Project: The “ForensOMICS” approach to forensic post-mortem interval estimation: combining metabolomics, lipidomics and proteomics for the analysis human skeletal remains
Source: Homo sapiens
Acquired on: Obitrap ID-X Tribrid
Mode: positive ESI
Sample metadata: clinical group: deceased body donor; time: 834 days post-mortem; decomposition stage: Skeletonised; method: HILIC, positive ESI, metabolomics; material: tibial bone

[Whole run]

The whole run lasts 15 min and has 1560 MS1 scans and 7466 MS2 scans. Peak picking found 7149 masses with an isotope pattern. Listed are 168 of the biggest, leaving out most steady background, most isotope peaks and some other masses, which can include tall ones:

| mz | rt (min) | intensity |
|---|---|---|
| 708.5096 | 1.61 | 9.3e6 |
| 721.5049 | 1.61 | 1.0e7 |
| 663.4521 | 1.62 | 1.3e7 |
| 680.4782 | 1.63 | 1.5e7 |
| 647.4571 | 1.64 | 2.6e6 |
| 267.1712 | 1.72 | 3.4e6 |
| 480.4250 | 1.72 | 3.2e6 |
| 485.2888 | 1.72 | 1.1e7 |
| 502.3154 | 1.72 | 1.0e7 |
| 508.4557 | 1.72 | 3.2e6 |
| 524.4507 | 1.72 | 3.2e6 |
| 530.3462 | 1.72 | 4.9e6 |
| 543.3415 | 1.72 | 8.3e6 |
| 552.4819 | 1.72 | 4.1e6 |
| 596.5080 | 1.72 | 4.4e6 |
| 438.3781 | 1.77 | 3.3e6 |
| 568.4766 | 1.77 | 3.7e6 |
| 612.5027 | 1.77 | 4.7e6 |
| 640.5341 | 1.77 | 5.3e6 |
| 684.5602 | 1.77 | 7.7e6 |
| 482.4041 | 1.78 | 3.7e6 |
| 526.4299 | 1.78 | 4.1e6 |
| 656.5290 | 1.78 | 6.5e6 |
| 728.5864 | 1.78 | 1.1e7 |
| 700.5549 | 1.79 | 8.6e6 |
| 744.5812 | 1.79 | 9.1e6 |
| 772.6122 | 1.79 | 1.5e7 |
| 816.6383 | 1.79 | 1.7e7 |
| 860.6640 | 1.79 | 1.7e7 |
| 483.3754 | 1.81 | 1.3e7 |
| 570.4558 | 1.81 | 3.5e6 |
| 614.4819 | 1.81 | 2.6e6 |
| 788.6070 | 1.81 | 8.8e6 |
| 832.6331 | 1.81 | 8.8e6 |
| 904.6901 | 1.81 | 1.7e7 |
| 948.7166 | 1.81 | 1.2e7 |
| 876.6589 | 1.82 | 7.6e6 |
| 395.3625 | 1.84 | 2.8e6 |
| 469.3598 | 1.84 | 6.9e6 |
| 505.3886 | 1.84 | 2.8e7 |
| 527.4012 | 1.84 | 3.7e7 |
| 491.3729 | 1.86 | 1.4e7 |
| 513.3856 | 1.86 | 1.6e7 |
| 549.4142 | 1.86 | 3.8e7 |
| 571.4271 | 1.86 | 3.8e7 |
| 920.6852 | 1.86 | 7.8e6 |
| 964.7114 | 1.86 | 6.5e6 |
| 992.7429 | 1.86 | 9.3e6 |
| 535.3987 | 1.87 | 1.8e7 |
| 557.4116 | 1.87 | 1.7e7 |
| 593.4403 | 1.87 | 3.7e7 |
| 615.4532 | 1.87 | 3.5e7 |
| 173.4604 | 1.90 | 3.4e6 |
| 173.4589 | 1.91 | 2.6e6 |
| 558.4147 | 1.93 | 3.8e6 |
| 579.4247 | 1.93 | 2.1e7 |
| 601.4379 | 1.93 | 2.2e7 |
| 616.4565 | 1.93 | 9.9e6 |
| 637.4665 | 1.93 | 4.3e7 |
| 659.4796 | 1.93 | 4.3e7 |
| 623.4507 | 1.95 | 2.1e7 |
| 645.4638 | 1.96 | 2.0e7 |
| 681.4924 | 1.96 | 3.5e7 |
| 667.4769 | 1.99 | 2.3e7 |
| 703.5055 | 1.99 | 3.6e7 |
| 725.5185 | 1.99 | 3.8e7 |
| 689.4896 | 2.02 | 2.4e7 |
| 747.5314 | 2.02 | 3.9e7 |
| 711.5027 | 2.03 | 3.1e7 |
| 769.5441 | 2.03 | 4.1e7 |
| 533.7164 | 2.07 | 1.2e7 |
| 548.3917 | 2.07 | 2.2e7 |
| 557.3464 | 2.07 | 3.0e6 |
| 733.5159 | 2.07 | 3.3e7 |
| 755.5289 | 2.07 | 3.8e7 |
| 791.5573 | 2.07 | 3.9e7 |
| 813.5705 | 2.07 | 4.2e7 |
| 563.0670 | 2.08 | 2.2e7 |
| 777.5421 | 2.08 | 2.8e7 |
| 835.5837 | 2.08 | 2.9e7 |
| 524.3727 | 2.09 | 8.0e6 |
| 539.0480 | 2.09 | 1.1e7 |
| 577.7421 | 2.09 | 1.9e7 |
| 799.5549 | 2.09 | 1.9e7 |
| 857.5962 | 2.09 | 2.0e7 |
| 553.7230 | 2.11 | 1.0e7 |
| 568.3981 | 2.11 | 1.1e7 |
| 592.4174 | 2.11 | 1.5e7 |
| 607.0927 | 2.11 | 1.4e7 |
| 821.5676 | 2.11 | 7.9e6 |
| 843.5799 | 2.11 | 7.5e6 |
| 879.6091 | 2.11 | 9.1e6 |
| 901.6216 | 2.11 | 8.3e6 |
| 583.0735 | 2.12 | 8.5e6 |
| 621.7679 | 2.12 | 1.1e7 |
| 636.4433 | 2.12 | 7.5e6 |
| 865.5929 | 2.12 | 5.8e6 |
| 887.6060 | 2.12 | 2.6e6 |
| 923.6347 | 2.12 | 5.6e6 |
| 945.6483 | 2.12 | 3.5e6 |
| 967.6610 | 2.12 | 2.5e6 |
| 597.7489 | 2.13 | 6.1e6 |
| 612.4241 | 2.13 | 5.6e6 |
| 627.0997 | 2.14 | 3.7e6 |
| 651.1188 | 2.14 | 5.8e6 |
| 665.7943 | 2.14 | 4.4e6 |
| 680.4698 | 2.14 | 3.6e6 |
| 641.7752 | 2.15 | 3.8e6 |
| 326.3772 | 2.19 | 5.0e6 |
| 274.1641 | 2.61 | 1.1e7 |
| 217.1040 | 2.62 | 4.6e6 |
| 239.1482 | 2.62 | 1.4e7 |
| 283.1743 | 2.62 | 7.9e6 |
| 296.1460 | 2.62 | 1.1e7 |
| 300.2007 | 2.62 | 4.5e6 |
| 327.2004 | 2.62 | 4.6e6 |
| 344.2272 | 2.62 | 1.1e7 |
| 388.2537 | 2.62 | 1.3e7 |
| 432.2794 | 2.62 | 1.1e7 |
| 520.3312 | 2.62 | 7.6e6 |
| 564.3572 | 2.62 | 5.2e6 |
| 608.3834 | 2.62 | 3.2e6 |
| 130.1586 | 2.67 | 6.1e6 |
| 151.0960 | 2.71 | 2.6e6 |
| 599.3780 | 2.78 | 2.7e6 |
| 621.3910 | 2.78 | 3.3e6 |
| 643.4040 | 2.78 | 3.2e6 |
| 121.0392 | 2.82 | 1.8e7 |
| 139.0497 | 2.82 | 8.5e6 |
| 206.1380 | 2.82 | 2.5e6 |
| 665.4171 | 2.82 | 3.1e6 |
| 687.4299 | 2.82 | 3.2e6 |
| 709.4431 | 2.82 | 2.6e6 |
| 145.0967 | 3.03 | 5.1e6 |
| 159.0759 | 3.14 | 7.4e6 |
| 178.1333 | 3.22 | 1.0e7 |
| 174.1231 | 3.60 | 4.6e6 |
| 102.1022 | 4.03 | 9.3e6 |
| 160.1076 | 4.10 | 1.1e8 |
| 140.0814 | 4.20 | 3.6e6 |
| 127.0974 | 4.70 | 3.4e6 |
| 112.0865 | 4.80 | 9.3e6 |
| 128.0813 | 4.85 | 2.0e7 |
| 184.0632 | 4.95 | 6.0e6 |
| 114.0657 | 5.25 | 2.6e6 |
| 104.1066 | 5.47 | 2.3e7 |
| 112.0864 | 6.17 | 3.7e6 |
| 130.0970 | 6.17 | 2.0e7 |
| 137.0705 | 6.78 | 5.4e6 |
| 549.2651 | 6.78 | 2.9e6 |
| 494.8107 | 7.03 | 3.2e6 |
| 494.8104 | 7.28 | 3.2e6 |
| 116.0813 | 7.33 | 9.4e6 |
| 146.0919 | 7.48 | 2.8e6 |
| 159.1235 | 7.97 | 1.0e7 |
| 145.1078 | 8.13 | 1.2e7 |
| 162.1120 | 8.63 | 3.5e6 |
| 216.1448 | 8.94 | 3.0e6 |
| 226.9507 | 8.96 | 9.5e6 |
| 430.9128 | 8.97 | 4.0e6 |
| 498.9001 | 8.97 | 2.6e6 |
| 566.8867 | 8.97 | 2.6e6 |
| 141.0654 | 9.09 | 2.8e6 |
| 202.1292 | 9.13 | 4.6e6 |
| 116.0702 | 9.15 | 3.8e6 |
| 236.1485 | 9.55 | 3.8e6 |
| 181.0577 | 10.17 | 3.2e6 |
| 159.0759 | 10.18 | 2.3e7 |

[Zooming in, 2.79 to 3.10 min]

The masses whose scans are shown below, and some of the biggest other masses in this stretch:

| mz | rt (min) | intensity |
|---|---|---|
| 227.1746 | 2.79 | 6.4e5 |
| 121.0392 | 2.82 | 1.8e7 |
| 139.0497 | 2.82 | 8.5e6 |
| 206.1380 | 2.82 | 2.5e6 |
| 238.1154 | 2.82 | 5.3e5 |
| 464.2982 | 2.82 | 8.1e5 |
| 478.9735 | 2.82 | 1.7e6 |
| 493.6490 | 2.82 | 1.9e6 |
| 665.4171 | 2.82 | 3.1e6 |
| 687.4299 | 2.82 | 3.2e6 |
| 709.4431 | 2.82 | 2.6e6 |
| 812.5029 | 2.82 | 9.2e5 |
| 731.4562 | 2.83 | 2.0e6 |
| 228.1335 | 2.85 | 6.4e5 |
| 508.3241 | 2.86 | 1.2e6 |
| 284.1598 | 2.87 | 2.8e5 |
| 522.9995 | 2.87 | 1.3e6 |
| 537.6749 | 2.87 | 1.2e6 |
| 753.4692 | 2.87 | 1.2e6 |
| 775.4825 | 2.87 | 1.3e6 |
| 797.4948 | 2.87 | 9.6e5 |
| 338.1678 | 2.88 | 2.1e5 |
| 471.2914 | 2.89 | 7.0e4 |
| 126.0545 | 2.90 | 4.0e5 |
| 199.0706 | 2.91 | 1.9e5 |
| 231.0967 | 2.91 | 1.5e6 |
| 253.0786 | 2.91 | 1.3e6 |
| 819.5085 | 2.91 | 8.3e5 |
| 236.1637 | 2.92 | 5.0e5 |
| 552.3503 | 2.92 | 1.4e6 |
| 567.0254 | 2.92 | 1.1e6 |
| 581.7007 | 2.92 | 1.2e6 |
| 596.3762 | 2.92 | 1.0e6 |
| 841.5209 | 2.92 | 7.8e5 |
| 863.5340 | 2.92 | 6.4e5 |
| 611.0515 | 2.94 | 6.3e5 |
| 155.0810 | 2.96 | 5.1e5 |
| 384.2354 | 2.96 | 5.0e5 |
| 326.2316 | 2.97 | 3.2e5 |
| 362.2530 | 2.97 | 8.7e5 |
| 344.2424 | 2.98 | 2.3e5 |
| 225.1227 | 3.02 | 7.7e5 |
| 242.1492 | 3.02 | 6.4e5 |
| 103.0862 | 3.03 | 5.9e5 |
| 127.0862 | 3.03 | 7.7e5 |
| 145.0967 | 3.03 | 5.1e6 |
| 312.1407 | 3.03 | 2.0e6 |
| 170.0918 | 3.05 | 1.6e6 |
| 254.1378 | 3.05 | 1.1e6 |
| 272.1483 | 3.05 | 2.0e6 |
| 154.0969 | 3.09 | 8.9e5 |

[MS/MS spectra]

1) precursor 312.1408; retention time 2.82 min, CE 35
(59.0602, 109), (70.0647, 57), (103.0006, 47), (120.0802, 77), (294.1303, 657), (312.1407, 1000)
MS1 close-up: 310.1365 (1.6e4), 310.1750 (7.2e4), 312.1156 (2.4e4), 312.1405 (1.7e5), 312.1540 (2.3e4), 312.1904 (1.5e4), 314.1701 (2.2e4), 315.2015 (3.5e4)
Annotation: Ion formula probably C13H23NNaO6+. This ion alone may not settle the call. Estimated probability 0.66.
Peak assignments: m/z 70.0647 C4H8N+; m/z 120.0802 C8H10N+; m/z 294.1303 C13H21NNaO5+; m/z 312.1407 C13H23NNaO6+ precursor

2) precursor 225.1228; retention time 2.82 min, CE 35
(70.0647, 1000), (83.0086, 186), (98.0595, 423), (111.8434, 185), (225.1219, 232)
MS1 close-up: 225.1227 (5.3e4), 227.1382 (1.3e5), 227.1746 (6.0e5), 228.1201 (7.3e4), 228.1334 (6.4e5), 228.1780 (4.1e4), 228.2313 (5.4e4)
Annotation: The ion is C11H17N2O3+. Estimated probability 0.93.
Peak assignments: m/z 70.0647 C4H8N+; m/z 98.0595 C5H8NO+; m/z 225.1219 C11H17N2O3+ precursor

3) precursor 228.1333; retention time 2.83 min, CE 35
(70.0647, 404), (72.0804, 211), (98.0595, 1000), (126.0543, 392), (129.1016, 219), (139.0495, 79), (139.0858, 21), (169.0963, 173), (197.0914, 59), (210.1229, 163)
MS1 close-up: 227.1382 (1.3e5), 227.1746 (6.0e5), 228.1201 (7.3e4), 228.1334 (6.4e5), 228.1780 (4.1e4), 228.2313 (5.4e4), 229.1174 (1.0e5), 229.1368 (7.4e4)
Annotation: C10H18N3O3+; most likely C10H17N3O3 as [M+H]+. No structure assigned. Estimated probability 0.82. Class: Carboxylic acids and derivatives.
Structure candidates for C10H17N3O3 [M+H]+, most likely first: CNC(=O)C(C)NC(=O)C1CCCN1C=O (in silico): 0.20; something else: 0.80
Peak assignments: m/z 70.0647 C4H8N+; m/z 72.0804 C4H10N+; m/z 98.0595 C5H8NO+; m/z 126.0543 C6H8NO2+; m/z 129.1016 C6H13N2O+; m/z 139.0495 C6H7N2O2+; m/z 169.0963 C8H13N2O2+; m/z 197.0914 C9H13N2O3+; m/z 210.1229 C10H16N3O2+

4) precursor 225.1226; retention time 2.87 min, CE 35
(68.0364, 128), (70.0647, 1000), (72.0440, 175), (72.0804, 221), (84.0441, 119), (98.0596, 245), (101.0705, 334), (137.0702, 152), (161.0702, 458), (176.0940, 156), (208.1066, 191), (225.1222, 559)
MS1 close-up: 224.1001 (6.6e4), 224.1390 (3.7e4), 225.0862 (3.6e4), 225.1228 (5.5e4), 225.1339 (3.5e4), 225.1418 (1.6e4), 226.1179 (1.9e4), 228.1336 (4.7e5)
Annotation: C11H17N2O3+; most likely C11H16N2O3 as [M+H]+. No structure assigned. Estimated probability 0.71. The spectrum may be mixed.
Peak assignments: m/z 70.0647 C4H8N+; m/z 72.0440 C3H6NO+; m/z 72.0804 C4H10N+; m/z 84.0441 C4H6NO+; m/z 98.0596 C5H8NO+; m/z 101.0705 C4H9N2O+; m/z 137.0702 C7H9N2O+; m/z 161.0702 C9H9N2O+; m/z 176.0940 C10H12N2O+•; m/z 225.1222 C11H17N2O3+ precursor

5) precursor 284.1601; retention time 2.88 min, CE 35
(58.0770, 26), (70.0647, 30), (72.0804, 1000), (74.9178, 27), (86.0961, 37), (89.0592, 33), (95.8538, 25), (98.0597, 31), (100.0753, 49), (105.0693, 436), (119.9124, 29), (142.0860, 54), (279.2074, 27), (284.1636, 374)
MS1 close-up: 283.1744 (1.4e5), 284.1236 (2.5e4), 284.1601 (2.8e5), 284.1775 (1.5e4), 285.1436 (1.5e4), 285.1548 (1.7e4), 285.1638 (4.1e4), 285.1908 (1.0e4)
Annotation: Ion formula probably C13H22N3O4+. Estimated probability 0.86.
Peak assignments: m/z 72.0804 C4H10N+; m/z 100.0753 C5H10NO+; m/z 105.0693 C8H9+; m/z 142.0860 C7H12NO2+

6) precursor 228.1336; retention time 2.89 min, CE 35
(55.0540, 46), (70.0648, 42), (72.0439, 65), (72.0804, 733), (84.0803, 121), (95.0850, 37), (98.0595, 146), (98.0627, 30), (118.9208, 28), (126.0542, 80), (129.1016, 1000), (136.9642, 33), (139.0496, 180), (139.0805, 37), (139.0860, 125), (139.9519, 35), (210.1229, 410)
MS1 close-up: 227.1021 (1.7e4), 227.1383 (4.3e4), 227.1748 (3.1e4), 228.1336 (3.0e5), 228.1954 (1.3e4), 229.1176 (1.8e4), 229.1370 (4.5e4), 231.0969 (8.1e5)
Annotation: C10H18N3O3+; most likely C10H17N3O3 as [M+H]+. No structure assigned. Estimated probability 0.89. Class: Carboxylic acids and derivatives.
Peak assignments: m/z 55.0540 C4H7+; m/z 70.0648 C4H8N+; m/z 72.0439 C3H6NO+; m/z 72.0804 C4H10N+; m/z 84.0803 C5H10N+; m/z 98.0595 C5H8NO+; m/z 126.0542 C6H8NO2+; m/z 129.1016 C6H13N2O+; m/z 139.0496 C6H7N2O2+; m/z 139.0860 C7H11N2O+; m/z 210.1229 C10H16N3O2+

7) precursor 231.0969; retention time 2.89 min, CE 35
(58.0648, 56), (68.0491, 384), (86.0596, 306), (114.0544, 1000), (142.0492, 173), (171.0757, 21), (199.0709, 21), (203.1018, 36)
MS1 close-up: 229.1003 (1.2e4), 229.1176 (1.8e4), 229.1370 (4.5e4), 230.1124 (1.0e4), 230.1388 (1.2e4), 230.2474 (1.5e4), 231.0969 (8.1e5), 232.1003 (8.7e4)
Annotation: C9H15N2O5+; most likely C9H14N2O5 as [M+H]+. No structure assigned. Estimated probability 0.98. Class: Carboxylic acids and derivatives.
Structure candidates for C9H14N2O5 [M+H]+, most likely first: COC(=O)CNC(=O)C1CC(O)CN1C=O (in silico): 0.15; CC(NC(=O)C1CC(O)CN1C=O)C(=O)O (in silico): 0.03; something else: 0.82
Peak assignments: m/z 58.0648 C3H8N+; m/z 68.0491 C4H6N+; m/z 86.0596 C4H8NO+; m/z 114.0544 C5H8NO2+; m/z 142.0492 C6H8NO3+

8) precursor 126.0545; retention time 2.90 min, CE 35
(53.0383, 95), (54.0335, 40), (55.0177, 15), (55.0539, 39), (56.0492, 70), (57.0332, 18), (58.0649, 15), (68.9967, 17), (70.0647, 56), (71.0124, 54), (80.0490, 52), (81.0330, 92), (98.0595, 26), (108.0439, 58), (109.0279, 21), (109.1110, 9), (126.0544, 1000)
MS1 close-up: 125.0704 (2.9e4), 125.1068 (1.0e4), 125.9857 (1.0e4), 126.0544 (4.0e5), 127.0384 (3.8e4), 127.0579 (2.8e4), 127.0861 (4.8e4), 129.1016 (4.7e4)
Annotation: The ion is C6H8NO2+. Possibly formed in the source. Estimated probability 1.00.
Peak assignments: m/z 53.0383 C4H5+; m/z 54.0335 C3H4N+; m/z 55.0177 C3H3O+; m/z 55.0539 C4H7+; m/z 56.0492 C3H6N+; m/z 57.0332 C3H5O+; m/z 68.9967 C3HO2+; m/z 70.0647 C4H8N+; m/z 71.0124 C3H3O2+; m/z 80.0490 C5H6N+; m/z 81.0330 C5H5O+; m/z 98.0595 C5H8NO+; m/z 108.0439 C6H6NO+; m/z 109.0279 C6H5O2+; m/z 126.0544 C6H8NO2+ precursor

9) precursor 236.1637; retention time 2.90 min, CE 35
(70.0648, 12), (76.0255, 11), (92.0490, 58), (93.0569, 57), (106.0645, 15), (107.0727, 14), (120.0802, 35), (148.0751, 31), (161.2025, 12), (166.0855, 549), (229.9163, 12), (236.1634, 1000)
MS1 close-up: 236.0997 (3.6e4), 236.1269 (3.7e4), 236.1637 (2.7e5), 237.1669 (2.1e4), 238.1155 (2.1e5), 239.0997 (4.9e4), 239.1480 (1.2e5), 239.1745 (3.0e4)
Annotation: C14H22NO2+; most likely C14H21NO2 as [M+H]+. No structure assigned. Estimated probability 0.84. Class: Pyridines and derivatives.
Peak assignments: m/z 92.0490 C6H6N+; m/z 93.0569 C6H7N+•; m/z 120.0802 C8H10N+; m/z 148.0751 C9H10NO+; m/z 166.0855 C9H12NO2+; m/z 236.1634 C14H22NO2+ precursor

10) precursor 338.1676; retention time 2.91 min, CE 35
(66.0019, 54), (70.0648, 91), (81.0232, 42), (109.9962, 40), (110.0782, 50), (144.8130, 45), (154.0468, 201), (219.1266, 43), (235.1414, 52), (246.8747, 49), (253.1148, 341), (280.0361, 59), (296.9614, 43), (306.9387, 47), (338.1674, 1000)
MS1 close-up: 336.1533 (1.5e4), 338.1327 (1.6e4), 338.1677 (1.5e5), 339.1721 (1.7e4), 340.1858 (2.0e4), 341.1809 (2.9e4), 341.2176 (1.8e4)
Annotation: Ion formula probably C14H25N3NaO5+. Estimated probability 0.63.
Structure candidates for C14H25N3O5 [M+Na]+, most likely first: CC(C)NC(=O)NCC1OC(CC(=O)NC2CC2)C(O)C1O: 0.26; something else: 0.74
Peak assignments: m/z 70.0648 C4H8N+; m/z 154.0468 C5H9NNaO3+; m/z 235.1414 C11H20N2NaO2+; m/z 253.1148 C10H18N2NaO4+; m/z 338.1674 C14H25N3NaO5+ precursor

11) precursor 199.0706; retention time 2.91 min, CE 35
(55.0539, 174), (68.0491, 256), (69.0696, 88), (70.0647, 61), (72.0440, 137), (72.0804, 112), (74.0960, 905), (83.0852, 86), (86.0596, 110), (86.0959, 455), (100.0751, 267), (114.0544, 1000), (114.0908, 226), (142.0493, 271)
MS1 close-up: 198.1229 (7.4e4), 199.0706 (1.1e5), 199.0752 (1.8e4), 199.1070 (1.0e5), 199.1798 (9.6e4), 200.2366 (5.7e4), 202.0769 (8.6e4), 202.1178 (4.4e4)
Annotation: The ion is C8H11N2O4+. This scan alone may not settle the call. Estimated probability 0.97. The spectrum may be mixed.
Peak assignments: m/z 55.0539 C4H7+; m/z 68.0491 C4H6N+; m/z 69.0696 C5H9+; m/z 70.0647 C4H8N+; m/z 72.0440 C3H6NO+; m/z 83.0852 C6H11+; m/z 86.0596 C4H8NO+; m/z 100.0751 C5H10NO+; m/z 114.0544 C5H8NO2+; m/z 142.0493 C6H8NO3+

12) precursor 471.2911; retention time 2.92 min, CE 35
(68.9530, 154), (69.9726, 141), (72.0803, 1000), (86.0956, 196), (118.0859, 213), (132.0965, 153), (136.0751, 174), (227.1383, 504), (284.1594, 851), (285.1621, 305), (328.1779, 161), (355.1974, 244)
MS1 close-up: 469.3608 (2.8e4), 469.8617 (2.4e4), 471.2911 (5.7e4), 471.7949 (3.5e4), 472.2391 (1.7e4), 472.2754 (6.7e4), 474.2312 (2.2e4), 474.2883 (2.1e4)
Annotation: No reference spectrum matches. Formula: undetermined.

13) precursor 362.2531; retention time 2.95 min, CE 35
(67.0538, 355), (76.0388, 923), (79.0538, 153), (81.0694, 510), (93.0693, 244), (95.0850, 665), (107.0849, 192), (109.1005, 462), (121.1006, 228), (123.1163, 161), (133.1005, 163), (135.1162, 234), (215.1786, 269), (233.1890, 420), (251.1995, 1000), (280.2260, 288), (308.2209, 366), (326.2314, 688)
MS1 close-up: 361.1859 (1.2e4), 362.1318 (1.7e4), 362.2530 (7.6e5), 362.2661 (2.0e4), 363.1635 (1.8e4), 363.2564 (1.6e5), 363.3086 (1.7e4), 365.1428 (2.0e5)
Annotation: C18H36NO6+; most likely C18H35NO6 as [M+H]+. No structure assigned. Estimated probability 0.99. Class: Carboxylic acids and derivatives.
Structure candidates for C18H35NO6 [M+H]+, most likely first: O=C(O)CNC(=O)CCCCCCCC(O)C(O)CCCCCCO (in silico): 0.16; something else: 0.84
Peak assignments: m/z 67.0538 C5H7+; m/z 76.0388 C2H6NO2+; m/z 79.0538 C6H7+; m/z 81.0694 C6H9+; m/z 93.0693 C7H9+; m/z 95.0850 C7H11+; m/z 107.0849 C8H11+; m/z 109.1005 C8H13+; m/z 121.1006 C9H13+; m/z 123.1163 C9H15+; m/z 133.1005 C10H13+; m/z 135.1162 C10H15+; m/z 215.1786 C16H23+; m/z 233.1890 C16H25O+; m/z 251.1995 C16H27O2+; m/z 280.2260 C17H30NO2+; m/z 308.2209 C18H30NO3+; m/z 326.2314 C18H32NO4+

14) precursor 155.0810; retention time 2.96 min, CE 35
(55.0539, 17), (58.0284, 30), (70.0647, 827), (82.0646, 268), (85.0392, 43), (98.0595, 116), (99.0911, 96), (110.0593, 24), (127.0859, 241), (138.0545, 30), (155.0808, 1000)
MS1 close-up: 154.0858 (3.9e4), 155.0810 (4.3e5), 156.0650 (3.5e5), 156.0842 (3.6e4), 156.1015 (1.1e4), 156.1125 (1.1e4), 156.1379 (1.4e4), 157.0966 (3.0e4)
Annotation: The ion is C7H11N2O2+. Estimated probability 1.00. Class: Carboxylic acids and derivatives.
Peak assignments: m/z 70.0647 C4H8N+; m/z 82.0646 C5H8N+; m/z 85.0392 C3H5N2O+; m/z 98.0595 C5H8NO+; m/z 99.0911 C5H11N2+; m/z 127.0859 C6H11N2O+; m/z 155.0808 C7H11N2O2+ precursor

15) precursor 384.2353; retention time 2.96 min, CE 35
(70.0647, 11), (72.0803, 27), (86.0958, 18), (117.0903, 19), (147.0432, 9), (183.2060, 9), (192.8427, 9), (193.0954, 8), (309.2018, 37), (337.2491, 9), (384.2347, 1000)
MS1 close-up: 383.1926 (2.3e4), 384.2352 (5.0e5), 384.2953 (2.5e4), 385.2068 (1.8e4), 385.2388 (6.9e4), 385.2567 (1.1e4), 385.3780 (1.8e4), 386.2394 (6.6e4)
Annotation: Comes out with scan 13, and the two masses fit one molecule, C18H35NO6, as [M+H]+ there and [M+Na]+ here. So this ion is probably C18H35NNaO6+.
Peak assignments: m/z 70.0647 C4H8N+; m/z 72.0803 C4H10N+; m/z 86.0958 C5H12N+; m/z 117.0903 C6H13O2+; m/z 147.0432 C9H7O2+; m/z 309.2018 C16H30NaO4+; m/z 384.2347 C18H35NNaO6+ precursor

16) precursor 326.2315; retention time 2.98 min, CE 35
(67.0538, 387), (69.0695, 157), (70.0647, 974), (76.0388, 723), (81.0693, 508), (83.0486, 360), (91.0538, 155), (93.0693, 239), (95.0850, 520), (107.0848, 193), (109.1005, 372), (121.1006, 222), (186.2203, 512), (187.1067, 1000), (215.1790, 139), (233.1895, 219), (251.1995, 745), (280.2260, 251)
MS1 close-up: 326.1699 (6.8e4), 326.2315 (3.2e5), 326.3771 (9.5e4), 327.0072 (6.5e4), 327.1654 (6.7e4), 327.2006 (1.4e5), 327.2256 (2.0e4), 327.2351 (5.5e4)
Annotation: Comes out with scan 13, and the two masses fit one molecule, C18H35NO6, as [M+H]+ there and [M+H-2H2O]+ here. That would make the ion C18H32NO4+.
Peak assignments: m/z 67.0538 C5H7+; m/z 69.0695 C5H9+; m/z 70.0647 C4H8N+; m/z 76.0388 C2H6NO2+; m/z 81.0693 C6H9+; m/z 83.0486 C5H7O+; m/z 91.0538 C7H7+; m/z 93.0693 C7H9+; m/z 95.0850 C7H11+; m/z 107.0848 C8H11+; m/z 109.1005 C8H13+; m/z 121.1006 C9H13+; m/z 186.2203 C12H28N+; m/z 215.1790 C16H23+; m/z 233.1895 C16H25O+; m/z 251.1995 C16H27O2+; m/z 280.2260 C17H30NO2+

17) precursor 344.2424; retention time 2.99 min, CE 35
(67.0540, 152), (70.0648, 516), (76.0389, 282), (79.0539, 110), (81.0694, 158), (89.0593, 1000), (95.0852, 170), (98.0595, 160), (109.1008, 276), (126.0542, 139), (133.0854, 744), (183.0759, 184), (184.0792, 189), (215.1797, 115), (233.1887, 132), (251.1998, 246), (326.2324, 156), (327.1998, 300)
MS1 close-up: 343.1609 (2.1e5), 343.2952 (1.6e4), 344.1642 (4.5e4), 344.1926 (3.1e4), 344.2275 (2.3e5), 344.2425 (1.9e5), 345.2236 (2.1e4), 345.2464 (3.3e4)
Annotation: Ion formula probably C18H34NO5+. Estimated probability 0.60. The spectrum may be mixed.
Peak assignments: m/z 67.0540 C5H7+; m/z 70.0648 C4H8N+; m/z 76.0389 C2H6NO2+; m/z 79.0539 C6H7+; m/z 81.0694 C6H9+; m/z 95.0852 C7H11+; m/z 98.0595 C5H8NO+; m/z 109.1008 C8H13+; m/z 126.0542 C6H8NO2+; m/z 233.1887 C16H25O+; m/z 251.1998 C16H27O2+

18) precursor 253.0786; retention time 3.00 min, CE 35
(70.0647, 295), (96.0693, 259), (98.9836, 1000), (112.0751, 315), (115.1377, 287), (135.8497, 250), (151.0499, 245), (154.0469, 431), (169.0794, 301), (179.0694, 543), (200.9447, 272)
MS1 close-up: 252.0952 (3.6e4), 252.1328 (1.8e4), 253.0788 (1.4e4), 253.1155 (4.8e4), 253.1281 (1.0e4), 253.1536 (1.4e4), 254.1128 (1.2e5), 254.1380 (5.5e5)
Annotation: Elutes with scan 7, and the two masses fit one molecule, C9H14N2O5, as [M+H]+ there and [M+Na]+ here. So this ion is probably C9H14N2NaO5+.
Peak assignments: m/z 70.0647 C4H8N+; m/z 112.0751 C6H10NO+; m/z 151.0499 C7H7N2O2+; m/z 154.0469 C5H9NNaO3+

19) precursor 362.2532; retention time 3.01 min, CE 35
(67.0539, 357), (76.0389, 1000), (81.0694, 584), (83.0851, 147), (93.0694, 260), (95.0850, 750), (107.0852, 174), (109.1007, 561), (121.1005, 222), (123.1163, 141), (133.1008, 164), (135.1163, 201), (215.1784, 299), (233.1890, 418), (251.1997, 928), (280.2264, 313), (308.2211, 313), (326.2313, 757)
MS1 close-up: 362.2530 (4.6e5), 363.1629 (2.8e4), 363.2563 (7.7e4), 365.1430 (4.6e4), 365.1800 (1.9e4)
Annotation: C18H36NO6+; most likely C18H35NO6 as [M+H]+. No structure assigned. Estimated probability 0.98. Class: Carboxylic acids and derivatives.
Structure candidates for C18H35NO6 [M+H]+, most likely first: O=C(O)CNC(=O)CCCCCCCC(O)C(O)CCCCCCO (in silico): 0.16; something else: 0.84
Peak assignments: m/z 67.0539 C5H7+; m/z 76.0389 C2H6NO2+; m/z 81.0694 C6H9+; m/z 83.0851 C6H11+; m/z 93.0694 C7H9+; m/z 95.0850 C7H11+; m/z 107.0852 C8H11+; m/z 109.1007 C8H13+; m/z 121.1005 C9H13+; m/z 123.1163 C9H15+; m/z 133.1008 C10H13+; m/z 135.1163 C10H15+; m/z 215.1784 C16H23+; m/z 233.1890 C16H25O+; m/z 251.1997 C16H27O2+; m/z 280.2264 C17H30NO2+; m/z 308.2211 C18H30NO3+; m/z 326.2313 C18H32NO4+

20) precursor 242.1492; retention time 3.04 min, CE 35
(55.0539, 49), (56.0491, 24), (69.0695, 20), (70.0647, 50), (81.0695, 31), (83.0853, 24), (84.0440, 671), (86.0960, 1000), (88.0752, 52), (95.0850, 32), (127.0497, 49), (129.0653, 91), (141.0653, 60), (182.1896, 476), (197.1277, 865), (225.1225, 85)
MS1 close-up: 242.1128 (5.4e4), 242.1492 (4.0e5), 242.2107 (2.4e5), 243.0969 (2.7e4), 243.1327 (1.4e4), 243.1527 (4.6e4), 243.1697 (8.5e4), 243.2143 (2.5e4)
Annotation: The ion is C11H20N3O3+. Estimated probability 0.99. Class: Carboxylic acids and derivatives.
Peak assignments: m/z 55.0539 C4H7+; m/z 70.0647 C4H8N+; m/z 84.0440 C4H6NO+; m/z 86.0960 C5H12N+; m/z 88.0752 C4H10NO+; m/z 127.0497 C5H7N2O2+; m/z 129.0653 C5H9N2O2+; m/z 141.0653 C6H9N2O2+; m/z 197.1277 C10H17N2O2+; m/z 225.1225 C11H17N2O3+

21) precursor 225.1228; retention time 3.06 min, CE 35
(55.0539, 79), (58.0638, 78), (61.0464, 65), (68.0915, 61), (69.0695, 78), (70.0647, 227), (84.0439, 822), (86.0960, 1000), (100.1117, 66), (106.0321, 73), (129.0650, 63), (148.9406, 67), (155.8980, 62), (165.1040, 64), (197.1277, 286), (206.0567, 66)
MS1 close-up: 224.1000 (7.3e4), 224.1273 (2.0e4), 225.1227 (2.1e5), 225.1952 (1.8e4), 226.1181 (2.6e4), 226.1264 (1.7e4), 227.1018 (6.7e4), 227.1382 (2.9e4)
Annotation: The ion is C11H17N2O3+. Estimated probability 1.00.
Structure candidates, most likely first: Pyroglutamylleucine, CC(C)CC(NC(=O)C1CCC(=O)N1)C(=O)O as [M+H-H2O]+: 0.14; CC(C)CC1NC(=O)C(CCC(=O)O)NC1=O as [M+H-H2O]+: 0.13; CC(C)CC1NC(=O)C2CC(=O)CN2C1=O as [M+H]+ (in silico): 0.03; something else: 0.70
Peak assignments: m/z 55.0539 C4H7+; m/z 69.0695 C5H9+; m/z 70.0647 C4H8N+; m/z 84.0439 C4H6NO+; m/z 86.0960 C5H12N+; m/z 100.1117 C6H14N+; m/z 129.0650 C5H9N2O2+; m/z 197.1277 C10H17N2O2+

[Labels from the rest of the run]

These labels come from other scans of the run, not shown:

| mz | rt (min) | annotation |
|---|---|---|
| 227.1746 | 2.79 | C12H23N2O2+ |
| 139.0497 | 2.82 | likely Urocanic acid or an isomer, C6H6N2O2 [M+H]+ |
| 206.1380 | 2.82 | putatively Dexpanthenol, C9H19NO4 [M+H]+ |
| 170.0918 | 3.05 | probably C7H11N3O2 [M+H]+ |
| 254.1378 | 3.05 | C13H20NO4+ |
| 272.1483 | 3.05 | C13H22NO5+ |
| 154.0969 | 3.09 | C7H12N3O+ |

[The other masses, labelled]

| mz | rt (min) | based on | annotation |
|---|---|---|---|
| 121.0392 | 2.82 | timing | probably [M+H-H2O]+ of the molecule that gives 139.0497 (likely Urocanic acid or an isomer) |
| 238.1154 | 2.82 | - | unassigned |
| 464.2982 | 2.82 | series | likely a PEG-type polymer or detergent, in a series 44.026 Da apart in neutral mass |
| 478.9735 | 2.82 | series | likely a PEG-type polymer or detergent, in a series 44.026 Da apart in neutral mass |
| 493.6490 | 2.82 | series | likely a PEG-type polymer or detergent, in a series 44.026 Da apart in neutral mass |
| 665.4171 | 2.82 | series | likely a PEG-type polymer or detergent, in a series 44.026 Da apart in neutral mass |
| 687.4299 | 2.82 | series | likely a PEG-type polymer or detergent, in a series 44.026 Da apart in neutral mass |
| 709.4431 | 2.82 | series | likely a PEG-type polymer or detergent, in a series 44.026 Da apart in neutral mass |
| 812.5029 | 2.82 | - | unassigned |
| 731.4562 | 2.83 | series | likely a PEG-type polymer or detergent, in a series 44.026 Da apart in neutral mass |
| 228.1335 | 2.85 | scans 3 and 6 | probably C10H17N3O3 [M+H]+ |
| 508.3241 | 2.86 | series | likely a PEG-type polymer or detergent, in a series 44.026 Da apart in neutral mass |
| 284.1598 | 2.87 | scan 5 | tentatively C13H22N3O4+ |
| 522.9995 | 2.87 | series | likely a PEG-type polymer or detergent, in a series 44.026 Da apart in neutral mass |
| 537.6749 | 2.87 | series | likely a PEG-type polymer or detergent, in a series 44.026 Da apart in neutral mass |
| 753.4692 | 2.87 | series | likely a PEG-type polymer or detergent, in a series 44.026 Da apart in neutral mass |
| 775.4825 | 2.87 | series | likely a PEG-type polymer or detergent, in a series 44.026 Da apart in neutral mass |
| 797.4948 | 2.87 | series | likely a PEG-type polymer or detergent, in a series 44.026 Da apart in neutral mass |
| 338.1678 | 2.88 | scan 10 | tentatively C14H25N3NaO5+ |
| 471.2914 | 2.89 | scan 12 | unassigned |
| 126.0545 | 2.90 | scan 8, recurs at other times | C6H8NO2+ (perhaps background, or a peak's tail) |
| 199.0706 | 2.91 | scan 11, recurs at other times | probably C8H11N2O4+ (the spectrum may be mixed) (perhaps background, or a peak's tail) |
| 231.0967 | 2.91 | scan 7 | probably C9H14N2O5 [M+H]+ |
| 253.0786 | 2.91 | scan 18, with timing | probably [M+Na]+ of the molecule that gives 231.0967 (C9H14N2O5) |
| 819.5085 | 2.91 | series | likely a PEG-type polymer or detergent, in a series 44.026 Da apart in neutral mass |
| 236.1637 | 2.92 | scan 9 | probably C14H21NO2 [M+H]+ |
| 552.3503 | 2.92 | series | likely a PEG-type polymer or detergent, in a series 44.026 Da apart in neutral mass |
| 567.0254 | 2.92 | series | likely a PEG-type polymer or detergent, in a series 44.026 Da apart in neutral mass |
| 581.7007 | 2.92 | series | likely a PEG-type polymer or detergent, in a series 44.026 Da apart in neutral mass |
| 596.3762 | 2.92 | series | likely a PEG-type polymer or detergent, in a series 44.026 Da apart in neutral mass |
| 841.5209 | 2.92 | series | likely a PEG-type polymer or detergent, in a series 44.026 Da apart in neutral mass |
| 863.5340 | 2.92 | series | likely a PEG-type polymer or detergent, in a series 44.026 Da apart in neutral mass |
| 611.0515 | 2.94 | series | likely a PEG-type polymer or detergent, in a series 44.026 Da apart in neutral mass |
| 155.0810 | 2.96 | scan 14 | C7H11N2O2+ |
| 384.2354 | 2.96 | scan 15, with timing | probably [M+Na]+ of the molecule that gives 362.2530 (C18H35NO6) |
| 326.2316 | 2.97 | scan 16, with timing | probably [M+H-2H2O]+ of the molecule that gives 362.2530 (C18H35NO6) |
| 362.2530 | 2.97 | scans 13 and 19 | probably C18H35NO6 [M+H]+ |
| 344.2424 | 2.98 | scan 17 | tentatively C18H34NO5+ (the spectrum may be mixed) |
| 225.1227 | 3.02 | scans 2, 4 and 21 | probably C11H16N2O3 [M+H]+ (the spectrum may be mixed) |
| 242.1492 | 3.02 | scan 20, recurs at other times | C11H20N3O3+ (perhaps background, or a peak's tail) |
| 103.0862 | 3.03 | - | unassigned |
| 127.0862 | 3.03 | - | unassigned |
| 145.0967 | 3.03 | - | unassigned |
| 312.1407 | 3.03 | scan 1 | tentatively C13H23NNaO6+ |

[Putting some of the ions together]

- At 2.82 min, 2 masses probably come from one molecule, likely Urocanic acid or an isomer (C6H6N2O2): 139.0497 [M+H]+ and 121.0392 [M+H-H2O]+.
- At 2.91 min, 2 masses probably come from one molecule, C9H14N2O5: 231.0967 [M+H]+ and 253.0786 [M+Na]+.
- At 2.97 min, 3 masses probably come from one molecule, C18H35NO6: 362.2530 [M+H]+, 384.2354 [M+Na]+ and 326.2316 [M+H-2H2O]+.